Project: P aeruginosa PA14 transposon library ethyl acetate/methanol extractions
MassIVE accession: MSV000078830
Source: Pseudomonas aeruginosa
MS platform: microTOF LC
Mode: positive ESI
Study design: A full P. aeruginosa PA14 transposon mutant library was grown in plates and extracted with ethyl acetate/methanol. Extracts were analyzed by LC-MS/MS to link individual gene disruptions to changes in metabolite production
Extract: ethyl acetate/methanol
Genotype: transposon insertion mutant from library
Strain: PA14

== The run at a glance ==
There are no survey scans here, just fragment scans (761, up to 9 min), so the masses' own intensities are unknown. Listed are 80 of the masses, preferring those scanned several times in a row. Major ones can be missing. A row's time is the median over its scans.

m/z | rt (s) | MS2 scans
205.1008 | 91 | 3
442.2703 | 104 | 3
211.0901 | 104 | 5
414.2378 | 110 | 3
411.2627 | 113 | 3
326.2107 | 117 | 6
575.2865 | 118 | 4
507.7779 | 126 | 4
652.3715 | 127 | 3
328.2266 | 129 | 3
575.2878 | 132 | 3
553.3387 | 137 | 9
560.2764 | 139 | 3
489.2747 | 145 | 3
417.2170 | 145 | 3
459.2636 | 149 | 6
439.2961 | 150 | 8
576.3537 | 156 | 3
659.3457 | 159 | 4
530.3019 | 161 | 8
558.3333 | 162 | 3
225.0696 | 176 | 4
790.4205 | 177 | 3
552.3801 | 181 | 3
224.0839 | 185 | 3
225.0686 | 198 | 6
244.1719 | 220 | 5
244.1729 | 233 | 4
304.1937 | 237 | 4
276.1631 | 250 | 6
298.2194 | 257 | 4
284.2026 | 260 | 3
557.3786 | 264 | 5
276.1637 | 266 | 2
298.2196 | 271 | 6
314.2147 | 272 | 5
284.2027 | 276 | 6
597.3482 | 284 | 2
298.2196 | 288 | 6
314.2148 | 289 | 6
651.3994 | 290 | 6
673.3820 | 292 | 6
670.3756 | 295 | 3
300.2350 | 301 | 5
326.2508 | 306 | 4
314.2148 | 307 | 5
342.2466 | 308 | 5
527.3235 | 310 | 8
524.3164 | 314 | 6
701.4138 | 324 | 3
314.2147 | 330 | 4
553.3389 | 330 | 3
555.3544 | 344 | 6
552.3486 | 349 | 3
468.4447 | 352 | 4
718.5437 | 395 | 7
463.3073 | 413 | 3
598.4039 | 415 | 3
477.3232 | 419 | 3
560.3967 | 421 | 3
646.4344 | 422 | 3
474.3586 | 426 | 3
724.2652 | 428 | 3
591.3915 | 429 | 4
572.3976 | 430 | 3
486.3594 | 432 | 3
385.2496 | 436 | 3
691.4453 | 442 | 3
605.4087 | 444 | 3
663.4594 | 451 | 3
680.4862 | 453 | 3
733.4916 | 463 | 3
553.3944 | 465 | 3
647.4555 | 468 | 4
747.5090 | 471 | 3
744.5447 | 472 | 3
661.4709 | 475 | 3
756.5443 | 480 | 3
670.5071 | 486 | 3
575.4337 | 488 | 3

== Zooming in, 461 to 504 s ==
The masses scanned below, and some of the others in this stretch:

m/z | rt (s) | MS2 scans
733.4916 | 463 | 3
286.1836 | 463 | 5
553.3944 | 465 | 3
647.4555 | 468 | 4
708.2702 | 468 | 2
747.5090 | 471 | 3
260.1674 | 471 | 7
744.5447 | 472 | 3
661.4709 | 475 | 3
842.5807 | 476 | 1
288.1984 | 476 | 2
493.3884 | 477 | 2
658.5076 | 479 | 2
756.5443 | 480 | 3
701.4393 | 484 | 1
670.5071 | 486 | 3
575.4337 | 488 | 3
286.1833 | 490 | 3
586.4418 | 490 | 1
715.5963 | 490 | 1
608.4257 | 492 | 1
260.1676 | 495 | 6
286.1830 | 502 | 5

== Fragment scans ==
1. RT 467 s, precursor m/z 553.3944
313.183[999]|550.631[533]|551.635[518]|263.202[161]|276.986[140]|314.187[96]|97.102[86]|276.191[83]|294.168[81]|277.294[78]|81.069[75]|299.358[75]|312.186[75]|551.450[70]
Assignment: Best ion formula, uncertain: C30H58NaO5S+. A better scan would help confirm this.

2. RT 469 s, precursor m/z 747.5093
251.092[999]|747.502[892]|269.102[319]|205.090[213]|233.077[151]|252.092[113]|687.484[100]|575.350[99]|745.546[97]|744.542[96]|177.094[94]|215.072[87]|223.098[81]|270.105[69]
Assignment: Best ion formula, uncertain: C43H71O10+. A better scan would help confirm this.
Peak assignments: 215.072: C13H11O3+; 223.098: C12H15O4+; 251.092: C13H15O5+; 269.102: C13H17O6+; 687.484: C41H67O8+ (C2H4O2 lost); 747.502: precursor

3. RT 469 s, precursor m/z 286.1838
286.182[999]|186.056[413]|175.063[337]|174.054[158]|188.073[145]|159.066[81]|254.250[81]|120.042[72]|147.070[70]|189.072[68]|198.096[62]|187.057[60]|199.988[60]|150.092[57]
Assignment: Best ion formula, uncertain: C18H24NO2+. A better scan would help confirm this.
Candidates for C18H23NO2 [M+H]+, with the chance of each: 1-hydroxy-2-(non-1-en-1-yl)quinolin-4-one, CCCCCCCC=Cc1cc(=O)c2ccccc2n1O (20%); CCCCCCCC=Cc1[nH]c2ccccc2c(=O)c1O (in silico) (7%); other (73%)
Peak assignments: 150.092: C9H12NO+; 174.054: C10H8NO2+; 186.056: C11H8NO2+; 188.073: C11H10NO2+ (C7H14 lost); 286.182: precursor

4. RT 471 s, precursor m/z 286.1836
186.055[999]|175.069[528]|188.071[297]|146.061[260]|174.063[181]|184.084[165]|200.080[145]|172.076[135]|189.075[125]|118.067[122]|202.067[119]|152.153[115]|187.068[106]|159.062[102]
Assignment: Best ion formula, uncertain: C18H24NO2+. A better scan would help confirm this.

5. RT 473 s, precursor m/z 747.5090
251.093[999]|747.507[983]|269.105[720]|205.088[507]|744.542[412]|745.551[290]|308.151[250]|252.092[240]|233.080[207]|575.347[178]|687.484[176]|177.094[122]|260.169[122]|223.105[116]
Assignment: Best ion formula, uncertain: C43H71O10+. A better scan would help confirm this.

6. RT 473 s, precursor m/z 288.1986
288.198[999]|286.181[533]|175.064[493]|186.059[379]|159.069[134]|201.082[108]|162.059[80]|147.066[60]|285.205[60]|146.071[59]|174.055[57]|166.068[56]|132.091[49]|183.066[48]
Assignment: Best ion formula, uncertain: C18H26NO2+. A better scan would help confirm this.

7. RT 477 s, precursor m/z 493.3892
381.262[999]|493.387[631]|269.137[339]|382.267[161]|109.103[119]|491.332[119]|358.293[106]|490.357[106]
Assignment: Likely formula C28H54O5 ([M+Na]+, ion C28H54NaO5+).
Candidates for C28H54O5 [M+Na]+, with the chance of each: 2-ethylhexyl 6-[6-(2-ethylhexoxy)-6-oxohexoxy]hexanoate, CCCCC(CC)COC(=O)CCCCCOCCCCCC(=O)OCC(CC)CCCC (21%); CCCCC(CC)COC(=O)CC(OCC(CC)CCCC)C(=O)OCC(CC)CCCC (in silico) (3%); other (76%)
Peak assignments: 109.103: C8H13+; 381.262: C20H38NaO5+; 493.387: precursor

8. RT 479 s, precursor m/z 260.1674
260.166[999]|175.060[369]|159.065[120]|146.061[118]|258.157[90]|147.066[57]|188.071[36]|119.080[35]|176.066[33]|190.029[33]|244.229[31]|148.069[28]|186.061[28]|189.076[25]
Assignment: Probably not a sample metabolite as such: calcium adduct ion, CaC15H26N+.

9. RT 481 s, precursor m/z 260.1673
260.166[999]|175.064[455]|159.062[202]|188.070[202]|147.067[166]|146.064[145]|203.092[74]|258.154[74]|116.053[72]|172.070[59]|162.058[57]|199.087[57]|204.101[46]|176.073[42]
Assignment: Tentatively 2-heptyl-3-hydroxy-4(1H)-Quinolone, CCCCCCCc1nc2ccccc2c(O)c1O (C16H21NO2, [M+H]+).
Candidates for C16H21NO2 [M+H]+, with the chance of each: 2-heptyl-3-hydroxy-4(1H)-Quinolone, CCCCCCCc1nc2ccccc2c(O)c1O (52%); other (48%)
Peak assignments: 188.070: C11H10NO2+ (C5H12 lost); 204.101: C12H14NO2+ (C4H8 lost); 260.166: precursor

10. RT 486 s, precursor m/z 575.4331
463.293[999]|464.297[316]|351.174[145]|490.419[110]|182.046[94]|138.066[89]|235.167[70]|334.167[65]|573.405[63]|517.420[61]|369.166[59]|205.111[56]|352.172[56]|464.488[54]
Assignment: Best ion formula, uncertain: C33H60NaO6+. A better scan would help confirm this.

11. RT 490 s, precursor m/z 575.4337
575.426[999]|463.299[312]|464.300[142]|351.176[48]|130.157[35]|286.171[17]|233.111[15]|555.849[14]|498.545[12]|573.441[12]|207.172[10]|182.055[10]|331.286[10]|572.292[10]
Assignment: Likely formula C33H60O6 ([M+Na]+, ion C33H60NaO6+).
Candidates for C33H60O6 [M+Na]+, with the chance of each: tris(2-ethylhexyl) cyclohexane-1,2,4-tricarboxylate, CCCCC(CC)COC(=O)C1CCC(C(=O)OCC(CC)CCCC)C(C(=O)OCC(CC)CCCC)C1 (30%); tris(2-ethylhexyl) cyclohexane-1,3,5-tricarboxylate, CCCCC(CC)COC(=O)C1CC(C(=O)OCC(CC)CCCC)CC(C(=O)OCC(CC)CCCC)C1 (10%); tris(2-ethylhexyl) cyclohexane-1,2,3-tricarboxylate, CCCCC(CC)COC(=O)C1CCCC(C(=O)OCC(CC)CCCC)C1C(=O)OCC(CC)CCCC (4%); tris(6-methylheptyl) cyclohexane-1,2,4-tricarboxylate, CC(C)CCCCCOC(=O)C1CCC(C(=O)OCCCCCC(C)C)C(C(=O)OCCCCCC(C)C)C1 (3%); other (53%)
Peak assignments: 351.176: C17H28NaO6+; 463.299: C25H44NaO6+; 575.426: precursor

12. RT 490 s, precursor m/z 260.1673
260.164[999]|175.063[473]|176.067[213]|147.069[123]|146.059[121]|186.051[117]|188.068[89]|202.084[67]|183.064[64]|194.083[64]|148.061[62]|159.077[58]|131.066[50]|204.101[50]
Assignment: Tentatively 2-heptyl-3-hydroxy-4(1H)-Quinolone, CCCCCCCc1nc2ccccc2c(O)c1O (C16H21NO2, [M+H]+).
Candidates for C16H21NO2 [M+H]+, with the chance of each: 2-heptyl-3-hydroxy-4(1H)-Quinolone, CCCCCCCc1nc2ccccc2c(O)c1O (64%); other (36%)
Peak assignments: 146.059: C9H8NO+; 202.084: C12H12NO2+ (C4H10 lost); 204.101: C12H14NO2+ (C4H8 lost); 260.164: precursor

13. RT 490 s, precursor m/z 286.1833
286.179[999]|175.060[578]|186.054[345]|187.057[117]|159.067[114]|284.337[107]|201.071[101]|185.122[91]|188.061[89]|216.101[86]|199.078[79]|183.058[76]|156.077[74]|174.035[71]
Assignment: Best ion formula, uncertain: C18H24NO2+. A better scan would help confirm this.

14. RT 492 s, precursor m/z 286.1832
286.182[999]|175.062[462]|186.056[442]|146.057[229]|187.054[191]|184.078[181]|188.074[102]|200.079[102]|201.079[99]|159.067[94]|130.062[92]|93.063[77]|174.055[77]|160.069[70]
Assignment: Best ion formula, uncertain: C18H24NO2+.

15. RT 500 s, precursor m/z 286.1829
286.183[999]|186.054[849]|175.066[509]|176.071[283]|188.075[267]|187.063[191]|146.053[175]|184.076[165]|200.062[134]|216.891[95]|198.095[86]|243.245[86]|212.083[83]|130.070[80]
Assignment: Likely formula C18H23NO2 ([M+H]+, ion C18H24NO2+). Likely class: Quinolines and derivatives. A better scan would help confirm this.
Candidates for C18H23NO2 [M+H]+, with the chance of each: 1-hydroxy-2-(non-1-en-1-yl)quinolin-4-one, CCCCCCCC=Cc1cc(=O)c2ccccc2n1O (21%); CCCCCCCC=Cc1[nH]c2ccccc2c(=O)c1O (in silico) (7%); other (72%)
Peak assignments: 176.071: C10H10NO2+; 184.076: C12H10NO+; 186.054: C11H8NO2+; 286.183: precursor

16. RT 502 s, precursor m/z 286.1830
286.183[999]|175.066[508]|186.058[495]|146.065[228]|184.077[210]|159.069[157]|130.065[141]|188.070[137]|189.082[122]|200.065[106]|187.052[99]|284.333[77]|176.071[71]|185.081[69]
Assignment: Likely formula C18H23NO2 ([M+H]+, ion C18H24NO2+).

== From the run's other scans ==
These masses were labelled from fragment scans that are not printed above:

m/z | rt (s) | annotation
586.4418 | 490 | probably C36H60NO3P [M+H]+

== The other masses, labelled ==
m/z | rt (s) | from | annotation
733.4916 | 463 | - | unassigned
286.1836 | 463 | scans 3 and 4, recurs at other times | tentatively C18H24NO2+ (perhaps background, or a peak's tail)
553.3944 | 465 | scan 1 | tentatively C30H58NaO5S+
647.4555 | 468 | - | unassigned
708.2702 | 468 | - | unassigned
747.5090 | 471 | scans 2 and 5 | tentatively C43H71O10+
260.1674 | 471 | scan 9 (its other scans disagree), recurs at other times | tentatively 2-heptyl-3-hydroxy-4(1H)-Quinolone, C16H21NO2 [M+H]+ (perhaps background, or a peak's tail)
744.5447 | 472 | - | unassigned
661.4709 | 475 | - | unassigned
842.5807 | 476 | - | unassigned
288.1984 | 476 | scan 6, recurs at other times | tentatively C18H26NO2+ (perhaps background, or a peak's tail)
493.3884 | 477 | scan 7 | probably C28H54O5 [M+Na]+
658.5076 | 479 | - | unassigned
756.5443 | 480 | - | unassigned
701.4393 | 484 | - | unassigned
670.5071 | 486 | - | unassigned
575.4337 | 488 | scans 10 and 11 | probably C33H60O6 [M+Na]+
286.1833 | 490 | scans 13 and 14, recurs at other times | tentatively C18H24NO2+ (perhaps background, or a peak's tail)
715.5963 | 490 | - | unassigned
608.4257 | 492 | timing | probably [M+Na]+ of the molecule that gives 586.4418 (C36H60NO3P)
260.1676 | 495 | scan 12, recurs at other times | tentatively 2-heptyl-3-hydroxy-4(1H)-Quinolone, C16H21NO2 [M+H]+ (perhaps background, or a peak's tail)
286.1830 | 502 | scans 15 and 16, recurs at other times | probably C18H23NO2 [M+H]+ (perhaps background, or a peak's tail)

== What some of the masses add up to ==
- At 490 s, 2 masses probably come from one molecule, C36H60NO3P: 586.4418 [M+H]+ and 608.4257 [M+Na]+.